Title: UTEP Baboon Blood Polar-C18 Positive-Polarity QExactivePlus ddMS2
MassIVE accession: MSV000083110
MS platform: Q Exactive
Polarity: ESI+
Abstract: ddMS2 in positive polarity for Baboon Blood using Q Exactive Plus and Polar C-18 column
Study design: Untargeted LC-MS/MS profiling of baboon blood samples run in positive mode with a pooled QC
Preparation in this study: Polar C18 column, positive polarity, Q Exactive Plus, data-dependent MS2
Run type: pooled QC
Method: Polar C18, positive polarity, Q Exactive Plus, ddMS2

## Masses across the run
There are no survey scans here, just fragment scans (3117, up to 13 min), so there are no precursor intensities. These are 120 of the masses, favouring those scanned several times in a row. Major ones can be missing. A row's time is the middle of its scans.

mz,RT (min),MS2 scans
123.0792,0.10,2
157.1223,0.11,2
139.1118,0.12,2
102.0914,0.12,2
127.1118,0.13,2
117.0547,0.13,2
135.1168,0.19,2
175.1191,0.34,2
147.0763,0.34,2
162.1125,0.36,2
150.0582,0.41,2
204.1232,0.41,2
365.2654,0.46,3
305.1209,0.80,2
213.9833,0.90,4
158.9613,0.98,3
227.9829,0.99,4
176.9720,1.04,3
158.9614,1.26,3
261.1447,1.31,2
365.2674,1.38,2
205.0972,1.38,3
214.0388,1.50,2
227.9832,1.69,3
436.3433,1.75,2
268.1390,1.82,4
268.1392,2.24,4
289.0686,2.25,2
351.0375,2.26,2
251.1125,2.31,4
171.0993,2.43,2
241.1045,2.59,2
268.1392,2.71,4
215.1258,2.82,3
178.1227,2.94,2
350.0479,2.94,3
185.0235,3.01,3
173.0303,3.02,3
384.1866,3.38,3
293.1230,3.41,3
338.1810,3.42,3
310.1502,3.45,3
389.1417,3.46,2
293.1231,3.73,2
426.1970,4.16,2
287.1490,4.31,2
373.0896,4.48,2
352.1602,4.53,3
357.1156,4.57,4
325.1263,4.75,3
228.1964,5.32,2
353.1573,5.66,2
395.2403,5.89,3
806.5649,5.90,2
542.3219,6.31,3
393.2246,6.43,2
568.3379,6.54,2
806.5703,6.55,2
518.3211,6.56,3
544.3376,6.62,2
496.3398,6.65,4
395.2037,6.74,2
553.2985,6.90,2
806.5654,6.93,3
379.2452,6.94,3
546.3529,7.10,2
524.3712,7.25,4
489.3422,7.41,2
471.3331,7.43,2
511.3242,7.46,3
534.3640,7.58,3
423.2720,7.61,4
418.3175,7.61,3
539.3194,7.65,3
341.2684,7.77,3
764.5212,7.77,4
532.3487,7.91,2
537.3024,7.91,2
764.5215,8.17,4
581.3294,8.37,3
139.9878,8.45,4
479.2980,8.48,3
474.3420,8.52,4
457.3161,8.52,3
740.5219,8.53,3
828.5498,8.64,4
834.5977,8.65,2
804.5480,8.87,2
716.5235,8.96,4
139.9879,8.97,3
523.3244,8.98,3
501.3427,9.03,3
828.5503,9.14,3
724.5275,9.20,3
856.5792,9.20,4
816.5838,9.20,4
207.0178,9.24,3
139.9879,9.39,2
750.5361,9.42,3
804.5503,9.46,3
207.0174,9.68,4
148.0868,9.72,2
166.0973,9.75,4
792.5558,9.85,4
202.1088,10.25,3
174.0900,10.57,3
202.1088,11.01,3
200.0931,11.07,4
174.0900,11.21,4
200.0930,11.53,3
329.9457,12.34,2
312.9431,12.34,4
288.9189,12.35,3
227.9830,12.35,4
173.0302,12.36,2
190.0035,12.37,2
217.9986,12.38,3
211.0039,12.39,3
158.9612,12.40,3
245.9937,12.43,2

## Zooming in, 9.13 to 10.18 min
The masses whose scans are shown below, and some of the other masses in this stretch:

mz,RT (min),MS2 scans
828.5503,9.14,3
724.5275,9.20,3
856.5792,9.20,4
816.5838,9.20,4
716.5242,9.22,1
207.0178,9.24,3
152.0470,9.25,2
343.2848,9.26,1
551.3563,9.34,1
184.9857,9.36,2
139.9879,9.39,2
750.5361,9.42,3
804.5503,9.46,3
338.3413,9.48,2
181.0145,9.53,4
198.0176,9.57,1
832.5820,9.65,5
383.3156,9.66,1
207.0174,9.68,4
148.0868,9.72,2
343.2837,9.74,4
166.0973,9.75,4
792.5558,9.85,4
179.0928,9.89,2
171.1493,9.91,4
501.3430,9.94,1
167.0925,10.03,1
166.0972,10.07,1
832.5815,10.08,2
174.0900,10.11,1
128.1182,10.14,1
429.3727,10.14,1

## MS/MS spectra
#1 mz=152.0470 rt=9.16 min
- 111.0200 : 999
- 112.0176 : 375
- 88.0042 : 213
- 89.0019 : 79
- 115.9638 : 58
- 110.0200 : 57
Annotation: The ion is C6H11KNO+. This ion alone may not settle the call.
Assigned peaks: 111.0200 C4H8KO+ loss of C2H3N

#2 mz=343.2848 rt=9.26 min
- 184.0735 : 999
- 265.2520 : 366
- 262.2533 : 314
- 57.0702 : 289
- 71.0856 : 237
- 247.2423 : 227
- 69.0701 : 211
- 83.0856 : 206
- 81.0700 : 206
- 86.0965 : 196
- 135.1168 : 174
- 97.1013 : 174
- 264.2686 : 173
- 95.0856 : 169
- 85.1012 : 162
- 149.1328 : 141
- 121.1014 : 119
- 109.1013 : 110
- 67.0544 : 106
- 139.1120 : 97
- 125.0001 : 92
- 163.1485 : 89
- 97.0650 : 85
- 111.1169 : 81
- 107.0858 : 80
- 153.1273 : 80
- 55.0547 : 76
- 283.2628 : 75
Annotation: Fragments with one fitting formula: 153.1273 C10H17O+, 139.1120 C9H15O+, 135.1168 C10H15+, 121.1014 C9H13+, 111.1169 C8H15+, 109.1013 C8H13+, 107.0858 C8H11+, 97.1013 C7H13+, 97.0650 C6H9O+, 95.0856 C7H11+, 86.0965 C5H12N+, 85.1012 C6H13+, 83.0856 C6H11+, 81.0700 C6H9+, 71.0856 C5H11+, 69.0701 C5H9+, 67.0544 C5H7+, 57.0702 C4H9+, 55.0547 C4H7+.

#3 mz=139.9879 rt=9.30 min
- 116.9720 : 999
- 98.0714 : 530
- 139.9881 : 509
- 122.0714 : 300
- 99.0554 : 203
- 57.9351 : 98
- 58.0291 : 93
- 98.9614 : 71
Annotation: Likely inorganic or metal-containing ion. This scan alone may not settle the call.

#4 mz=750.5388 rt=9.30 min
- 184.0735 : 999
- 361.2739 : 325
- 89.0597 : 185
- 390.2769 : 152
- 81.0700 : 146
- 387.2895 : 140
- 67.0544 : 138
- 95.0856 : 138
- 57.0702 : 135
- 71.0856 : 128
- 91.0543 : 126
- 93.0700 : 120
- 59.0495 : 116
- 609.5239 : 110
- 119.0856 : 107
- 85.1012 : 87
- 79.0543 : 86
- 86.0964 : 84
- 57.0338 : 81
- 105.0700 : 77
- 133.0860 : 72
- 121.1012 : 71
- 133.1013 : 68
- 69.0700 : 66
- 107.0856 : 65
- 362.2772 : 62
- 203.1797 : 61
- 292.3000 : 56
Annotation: Tentative composition C43H77NO7P+. This scan alone may not settle the call.
Assigned peaks: 609.5239 C41H69O3+; 390.2769 C20H41NO4P+; 387.2895 C25H39O3+; 361.2739 C23H37O3+; 292.3000 C20H38N+; 203.1797 C15H23+; 184.0735 C5H15NO4P+; 133.1013 C10H13+; 121.1012 C9H13+; 119.0856 C9H11+; 107.0856 C8H11+; 105.0700 C8H9+; 95.0856 C7H11+; 93.0700 C7H9+; 91.0543 C7H7+; 86.0964 C5H12N+; 85.1012 C6H13+; 81.0700 C6H9+; 79.0543 C6H7+; 71.0856 C5H11+; 69.0700 C5H9+; 67.0544 C5H7+; 59.0495 C3H7O+; 57.0702 C4H9+; 57.0338 C3H5O+

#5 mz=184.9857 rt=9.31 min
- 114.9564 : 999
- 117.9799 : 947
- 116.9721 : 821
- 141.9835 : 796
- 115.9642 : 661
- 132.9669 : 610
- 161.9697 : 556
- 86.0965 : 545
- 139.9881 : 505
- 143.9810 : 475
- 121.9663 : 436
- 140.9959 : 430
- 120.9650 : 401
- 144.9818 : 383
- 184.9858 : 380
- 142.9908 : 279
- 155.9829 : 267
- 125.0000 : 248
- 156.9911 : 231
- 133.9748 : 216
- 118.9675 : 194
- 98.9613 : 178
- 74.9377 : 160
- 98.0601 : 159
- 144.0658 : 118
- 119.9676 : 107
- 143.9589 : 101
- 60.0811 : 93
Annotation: Likely inorganic or metal-containing ion.

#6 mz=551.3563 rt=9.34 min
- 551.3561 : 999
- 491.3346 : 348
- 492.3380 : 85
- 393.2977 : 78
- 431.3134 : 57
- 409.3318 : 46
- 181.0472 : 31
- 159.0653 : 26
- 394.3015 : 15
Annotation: C29H52NaO8+; most likely C29H52O8 as [M+Na]+. No structure assigned.
Assigned peaks: 551.3561 precursor; 491.3346 C27H48NaO6+ loss of C2H4O2; 431.3134 C25H44NaO4+; 409.3318 C25H45O4+; 393.2977 C22H42NaO4+; 181.0472 C7H10NaO4+; 159.0653 C7H11O4+

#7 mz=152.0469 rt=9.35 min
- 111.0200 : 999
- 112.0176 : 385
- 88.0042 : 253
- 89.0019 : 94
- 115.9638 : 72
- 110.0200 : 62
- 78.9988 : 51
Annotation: Tentative composition C6H11KNO+. This ion alone may not settle the call.
Assigned peaks: 111.0200 C4H8KO+ loss of C2H3N

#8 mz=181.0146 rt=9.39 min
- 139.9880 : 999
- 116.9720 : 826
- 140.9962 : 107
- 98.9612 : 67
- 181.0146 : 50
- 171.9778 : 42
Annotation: Likely inorganic or metal-containing ion.

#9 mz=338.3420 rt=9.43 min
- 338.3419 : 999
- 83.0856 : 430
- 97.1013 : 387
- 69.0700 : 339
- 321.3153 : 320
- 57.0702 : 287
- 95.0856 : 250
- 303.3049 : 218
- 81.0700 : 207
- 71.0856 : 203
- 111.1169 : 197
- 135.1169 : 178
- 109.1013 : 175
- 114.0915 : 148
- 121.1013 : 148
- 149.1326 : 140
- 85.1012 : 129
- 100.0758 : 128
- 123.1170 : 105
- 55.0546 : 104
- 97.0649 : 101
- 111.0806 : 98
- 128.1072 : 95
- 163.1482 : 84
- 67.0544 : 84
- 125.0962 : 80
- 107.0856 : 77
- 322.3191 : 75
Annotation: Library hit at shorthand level: FA 22:1 amide | C22H43NO | [M+H]+. Class: fatty acid amide.
Assigned peaks: 338.3419 precursor; 321.3153 C22H41O+ loss of NH3; 303.3049 C22H39+ loss of H2O + NH3; 163.1482 C12H19+; 149.1326 C11H17+; 135.1169 C10H15+; 128.1072 C7H14NO+; 125.0962 C8H13O+; 123.1170 C9H15+; 121.1013 C9H13+; 114.0915 C6H12NO+; 111.1169 C8H15+; 111.0806 C7H11O+; 109.1013 C8H13+; 107.0856 C8H11+; 100.0758 C5H10NO+; 97.1013 C7H13+; 97.0649 C6H9O+; 95.0856 C7H11+; 85.1012 C6H13+; 83.0856 C6H11+; 81.0700 C6H9+; 71.0856 C5H11+; 69.0700 C5H9+; 67.0544 C5H7+; 57.0702 C4H9+; 55.0546 C4H7+

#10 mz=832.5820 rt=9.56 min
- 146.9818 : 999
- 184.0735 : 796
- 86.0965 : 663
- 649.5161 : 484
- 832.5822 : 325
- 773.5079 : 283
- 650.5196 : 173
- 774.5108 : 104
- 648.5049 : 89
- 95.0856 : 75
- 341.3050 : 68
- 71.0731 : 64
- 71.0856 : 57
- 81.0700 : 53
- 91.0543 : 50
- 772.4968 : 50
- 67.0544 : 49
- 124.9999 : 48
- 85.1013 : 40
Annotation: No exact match. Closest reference: PC 36:4 ([M+Na]+ 804.5514), shifted by +28.0313 (+C2H4). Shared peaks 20, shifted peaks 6. So [M+Na]+ of C46H84NO8P. The scaffold is a hypothesis.
Assigned peaks: 832.5822 precursor; 773.5079 C43H75NaO8P+ loss of C3H9N; 341.3050 C21H41O3+; 146.9818 C2H5NaO4P+; 95.0856 C7H11+; 91.0543 C7H7+; 86.0965 C5H12N+; 81.0700 C6H9+; 71.0856 C5H11+

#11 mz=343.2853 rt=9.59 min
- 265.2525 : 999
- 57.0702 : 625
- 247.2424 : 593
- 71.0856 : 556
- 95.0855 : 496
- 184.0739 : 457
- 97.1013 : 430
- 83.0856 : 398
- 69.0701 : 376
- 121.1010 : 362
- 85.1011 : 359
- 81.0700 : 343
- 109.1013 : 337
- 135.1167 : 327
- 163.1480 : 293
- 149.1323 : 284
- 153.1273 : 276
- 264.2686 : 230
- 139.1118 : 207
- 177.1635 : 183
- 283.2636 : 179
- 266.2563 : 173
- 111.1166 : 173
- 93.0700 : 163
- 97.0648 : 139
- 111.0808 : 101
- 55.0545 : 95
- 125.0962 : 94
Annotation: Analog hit: Methyl 12-hydroxyoctadecanoate | CCCCCCC(O)CCCCCCCCCCC(=O)OC | [M+H]+ | delta +27.9949 | +CO. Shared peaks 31, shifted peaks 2. So [M+H]+ of C20H38O4. Treat the relationship as a lead only.
Assigned peaks: 265.2525 C18H33O+ loss of C2H6O3; 247.2424 C18H31+; 177.1635 C13H21+; 163.1480 C12H19+; 153.1273 C10H17O+; 149.1323 C11H17+; 139.1118 C9H15O+; 135.1167 C10H15+; 125.0962 C8H13O+; 121.1010 C9H13+; 111.1166 C8H15+; 111.0808 C7H11O+; 109.1013 C8H13+; 97.1013 C7H13+; 97.0648 C6H9O+; 95.0855 C7H11+; 93.0700 C7H9+; 85.1011 C6H13+; 83.0856 C6H11+; 81.0700 C6H9+; 71.0856 C5H11+; 69.0701 C5H9+; 57.0702 C4H9+; 55.0545 C4H7+

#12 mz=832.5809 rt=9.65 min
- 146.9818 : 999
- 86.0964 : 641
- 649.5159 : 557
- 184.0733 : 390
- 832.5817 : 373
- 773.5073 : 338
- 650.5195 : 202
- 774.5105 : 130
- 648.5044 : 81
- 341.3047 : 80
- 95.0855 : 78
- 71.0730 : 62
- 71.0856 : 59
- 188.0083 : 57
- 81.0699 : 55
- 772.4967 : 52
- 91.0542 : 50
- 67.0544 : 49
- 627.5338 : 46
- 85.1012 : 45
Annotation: C46H84NNaO8P+; most likely C46H84NO8P as [M+Na]+. No structure assigned. Class: Glycerophospholipids.
Assigned peaks: 832.5817 precursor; 773.5073 C43H75NaO8P+ loss of C3H9N; 341.3047 C21H41O3+; 188.0083 C4H8NNaO4P+; 146.9818 C2H5NaO4P+; 95.0855 C7H11+; 91.0542 C7H7+; 86.0964 C5H12N+; 85.1012 C6H13+; 81.0699 C6H9+; 71.0856 C5H11+; 67.0544 C5H7+

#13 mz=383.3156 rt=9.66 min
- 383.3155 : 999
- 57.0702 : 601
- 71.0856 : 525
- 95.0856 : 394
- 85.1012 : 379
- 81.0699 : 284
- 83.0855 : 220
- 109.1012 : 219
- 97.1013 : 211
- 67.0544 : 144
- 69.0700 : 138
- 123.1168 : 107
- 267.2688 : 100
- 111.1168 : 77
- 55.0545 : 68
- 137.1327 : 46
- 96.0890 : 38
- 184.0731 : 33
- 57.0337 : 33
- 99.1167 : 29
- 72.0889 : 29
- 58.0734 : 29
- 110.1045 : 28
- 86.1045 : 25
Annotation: C23H43O4+; most likely C23H44O5 as [M+H-H2O]+. No structure assigned. Class: Glycerolipids.
Assigned peaks: 383.3155 precursor; 267.2688 C18H35O+; 137.1327 C10H17+; 123.1168 C9H15+; 111.1168 C8H15+; 109.1012 C8H13+; 99.1167 C7H15+; 97.1013 C7H13+; 95.0856 C7H11+; 85.1012 C6H13+; 83.0855 C6H11+; 81.0699 C6H9+; 71.0856 C5H11+; 69.0700 C5H9+; 67.0544 C5H7+; 57.0702 C4H9+; 57.0337 C3H5O+; 55.0545 C4H7+

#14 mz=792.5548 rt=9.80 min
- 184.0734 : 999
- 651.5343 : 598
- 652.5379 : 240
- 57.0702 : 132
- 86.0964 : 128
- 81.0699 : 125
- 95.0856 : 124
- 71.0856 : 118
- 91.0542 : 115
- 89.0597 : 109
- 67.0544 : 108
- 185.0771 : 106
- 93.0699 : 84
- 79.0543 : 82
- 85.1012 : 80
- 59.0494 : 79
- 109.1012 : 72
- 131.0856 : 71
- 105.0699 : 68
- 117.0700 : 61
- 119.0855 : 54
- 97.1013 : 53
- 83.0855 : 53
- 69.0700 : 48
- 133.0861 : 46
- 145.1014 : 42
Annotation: The ion is C45H79NO8P+. Class: Glycerophospholipids.
Assigned peaks: 651.5343 C43H71O4+; 184.0734 C5H15NO4P+; 145.1014 C11H13+; 131.0856 C10H11+; 119.0855 C9H11+; 117.0700 C9H9+; 109.1012 C8H13+; 105.0699 C8H9+; 97.1013 C7H13+; 95.0856 C7H11+; 93.0699 C7H9+; 91.0542 C7H7+; 86.0964 C5H12N+; 85.1012 C6H13+; 83.0855 C6H11+; 81.0699 C6H9+; 79.0543 C6H7+; 71.0856 C5H11+; 69.0700 C5H9+; 67.0544 C5H7+; 59.0494 C3H7O+; 57.0702 C4H9+

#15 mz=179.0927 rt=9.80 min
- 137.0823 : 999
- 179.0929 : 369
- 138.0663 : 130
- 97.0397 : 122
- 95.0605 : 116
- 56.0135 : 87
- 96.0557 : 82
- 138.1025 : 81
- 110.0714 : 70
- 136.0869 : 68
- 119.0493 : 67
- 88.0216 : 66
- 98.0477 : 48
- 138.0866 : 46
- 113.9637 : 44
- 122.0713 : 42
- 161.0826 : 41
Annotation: The ion is C8H11N4O+.
Assigned peaks: 179.0929 precursor; 161.0826 C8H9N4+ loss of H2O; 138.0663 C6H8N3O+ loss of C2H3N; 137.0823 C6H9N4+ loss of C2H2O; 136.0869 C7H10N3+ loss of HNCO; 122.0713 C6H8N3+ loss of C2H3NO; 110.0714 C5H8N3+ loss of C3H3NO; 97.0397 C4H5N2O+ loss of C4H6N2; 96.0557 C4H6N3+ loss of C4H5NO; 95.0605 C5H7N2+ loss of C3H4N2O; 56.0135 C2H2NO+

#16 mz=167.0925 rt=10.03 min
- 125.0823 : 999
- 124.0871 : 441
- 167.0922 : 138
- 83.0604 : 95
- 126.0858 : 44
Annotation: C7H11N4O+; most likely C7H10N4O as [M+H]+. No structure assigned. Class: Organonitrogen compounds.
Assigned peaks: 167.0922 precursor; 125.0823 C5H9N4+ loss of C2H2O; 124.0871 C6H10N3+ loss of HNCO; 83.0604 C4H7N2+ loss of C3H4N2O
Candidates for C7H10N4O [M+H]+, with the chance of each: 0.06 CC(=O)Nc1nc(C)nc(C)n1 (in silico); 0.05 CC(=O)Nc1nnc(C)c(C)n1 (in silico); 0.04 N-[6-(methylamino)pyrimidin-4-yl]acetamide, CNc1cc(NC(C)=O)ncn1; 0.85 other

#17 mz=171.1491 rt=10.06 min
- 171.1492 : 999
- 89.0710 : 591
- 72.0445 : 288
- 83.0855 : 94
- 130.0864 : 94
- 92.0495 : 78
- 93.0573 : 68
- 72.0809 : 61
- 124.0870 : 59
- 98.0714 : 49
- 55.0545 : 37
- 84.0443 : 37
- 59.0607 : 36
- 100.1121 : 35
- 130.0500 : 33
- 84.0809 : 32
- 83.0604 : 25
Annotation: C9H19N2O+; most likely C9H18N2O as [M+H]+. No structure assigned.
Assigned peaks: 171.1492 precursor; 100.1121 C6H14N+ loss of C3H5NO; 93.0573 C6H7N+•; 92.0495 C6H6N+; 89.0710 C3H9N2O+ loss of C6H10; 84.0809 C5H10N+ loss of C4H9NO; 84.0443 C4H6NO+ loss of C5H13N; 83.0855 C6H11+ loss of C3H8N2O; 83.0604 C4H7N2+ loss of C5H12O; 72.0809 C4H10N+ loss of C5H9NO; 72.0445 C3H6NO+ loss of C6H13N; 59.0607 C2H7N2+; 55.0545 C4H7+

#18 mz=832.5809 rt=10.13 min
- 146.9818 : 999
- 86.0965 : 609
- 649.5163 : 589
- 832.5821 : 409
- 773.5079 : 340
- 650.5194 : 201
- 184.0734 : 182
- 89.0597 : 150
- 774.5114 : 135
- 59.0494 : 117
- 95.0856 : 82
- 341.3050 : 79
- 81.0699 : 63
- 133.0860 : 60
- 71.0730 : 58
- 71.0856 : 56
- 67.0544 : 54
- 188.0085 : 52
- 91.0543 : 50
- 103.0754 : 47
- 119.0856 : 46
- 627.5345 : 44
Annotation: C46H84NNaO8P+; most likely C46H84NO8P as [M+Na]+. No structure assigned. Class: Glycerophospholipids. This scan alone may not settle the call.
Assigned peaks: 832.5821 precursor; 773.5079 C43H75NaO8P+ loss of C3H9N; 341.3050 C21H41O3+; 188.0085 C4H8NNaO4P+; 146.9818 C2H5NaO4P+; 119.0856 C9H11+; 103.0754 C5H11O2+; 95.0856 C7H11+; 91.0543 C7H7+; 86.0965 C5H12N+; 81.0699 C6H9+; 71.0856 C5H11+; 67.0544 C5H7+; 59.0494 C3H7O+

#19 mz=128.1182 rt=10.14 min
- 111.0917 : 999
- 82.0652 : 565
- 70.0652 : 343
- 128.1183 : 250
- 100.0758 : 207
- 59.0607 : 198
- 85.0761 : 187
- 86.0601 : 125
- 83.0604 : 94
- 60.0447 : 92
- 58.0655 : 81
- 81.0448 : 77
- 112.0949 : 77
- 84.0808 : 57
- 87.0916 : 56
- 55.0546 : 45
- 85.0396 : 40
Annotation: The ion is C6H14N3+.
Assigned peaks: 128.1183 precursor; 111.0917 C6H11N2+ loss of NH3; 87.0916 C4H11N2+ loss of C2H3N; 85.0761 C4H9N2+ loss of C2H5N; 84.0808 C5H10N+ loss of CH4N2; 83.0604 C4H7N2+ loss of C2H7N; 82.0652 C5H8N+ loss of CH6N2; 70.0652 C4H8N+ loss of C2H6N2; 59.0607 C2H7N2+ loss of C4H7N; 58.0655 C3H8N+ loss of C3H6N2; 55.0546 C4H7+ loss of C2H7N3

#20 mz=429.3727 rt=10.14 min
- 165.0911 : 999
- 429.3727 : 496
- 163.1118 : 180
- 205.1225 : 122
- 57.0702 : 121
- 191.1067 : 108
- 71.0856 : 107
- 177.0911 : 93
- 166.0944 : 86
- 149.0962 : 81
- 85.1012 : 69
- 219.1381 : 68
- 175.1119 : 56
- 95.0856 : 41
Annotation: The ion is C29H49O2+. Class: Prenol lipids.
Assigned peaks: 429.3727 precursor; 219.1381 C14H19O2+; 205.1225 C13H17O2+; 191.1067 C12H15O2+; 177.0911 C11H13O2+; 175.1119 C12H15O+; 165.0911 C10H13O2+; 163.1118 C11H15O+; 149.0962 C10H13O+; 95.0856 C7H11+; 85.1012 C6H13+; 71.0856 C5H11+; 57.0702 C4H9+

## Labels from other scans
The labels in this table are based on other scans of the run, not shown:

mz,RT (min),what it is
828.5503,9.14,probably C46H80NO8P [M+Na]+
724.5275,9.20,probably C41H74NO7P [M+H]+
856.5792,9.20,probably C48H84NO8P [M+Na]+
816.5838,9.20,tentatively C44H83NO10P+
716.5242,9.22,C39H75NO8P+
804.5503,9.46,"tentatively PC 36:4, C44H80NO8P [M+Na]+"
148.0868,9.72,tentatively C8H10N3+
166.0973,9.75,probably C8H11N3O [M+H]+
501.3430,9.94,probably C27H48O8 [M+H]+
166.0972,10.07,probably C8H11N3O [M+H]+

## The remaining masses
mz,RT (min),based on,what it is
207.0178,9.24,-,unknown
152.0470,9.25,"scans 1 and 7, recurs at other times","probably C6H11KNO+ (perhaps background, or a peak's tail)"
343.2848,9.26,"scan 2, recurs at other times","unknown (perhaps background, or a peak's tail)"
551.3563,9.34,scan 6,probably C29H52O8 [M+Na]+
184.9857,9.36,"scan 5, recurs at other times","probably an inorganic or metal-containing ion (perhaps background, or a peak's tail)"
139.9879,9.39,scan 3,probably an inorganic or metal-containing ion
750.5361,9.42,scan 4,tentatively C43H77NO7P+
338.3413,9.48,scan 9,"putatively FA 22:1 amide, C22H43NO [M+H]+, usually a lab contaminant"
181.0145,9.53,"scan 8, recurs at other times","probably an inorganic or metal-containing ion (perhaps background, or a peak's tail)"
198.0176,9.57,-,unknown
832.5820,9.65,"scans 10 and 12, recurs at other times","probably C46H84NO8P [M+Na]+ (perhaps background, or a peak's tail)"
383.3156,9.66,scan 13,probably C23H44O5 [M+H-H2O]+
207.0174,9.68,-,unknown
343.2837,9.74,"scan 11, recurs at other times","probably C20H38O4 [M+H]+ (perhaps background, or a peak's tail)"
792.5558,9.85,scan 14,C45H79NO8P+
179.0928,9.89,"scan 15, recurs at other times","C8H11N4O+ (perhaps background, or a peak's tail)"
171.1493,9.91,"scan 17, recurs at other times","probably C9H18N2O [M+H]+ (perhaps background, or a peak's tail)"
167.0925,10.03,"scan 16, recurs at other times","probably C7H10N4O [M+H]+ (perhaps background, or a peak's tail)"
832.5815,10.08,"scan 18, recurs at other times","probably C46H84NO8P [M+Na]+ (perhaps background, or a peak's tail)"
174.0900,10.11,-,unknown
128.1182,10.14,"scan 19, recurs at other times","C6H14N3+ (perhaps background, or a peak's tail)"
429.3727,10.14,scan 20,C29H49O2+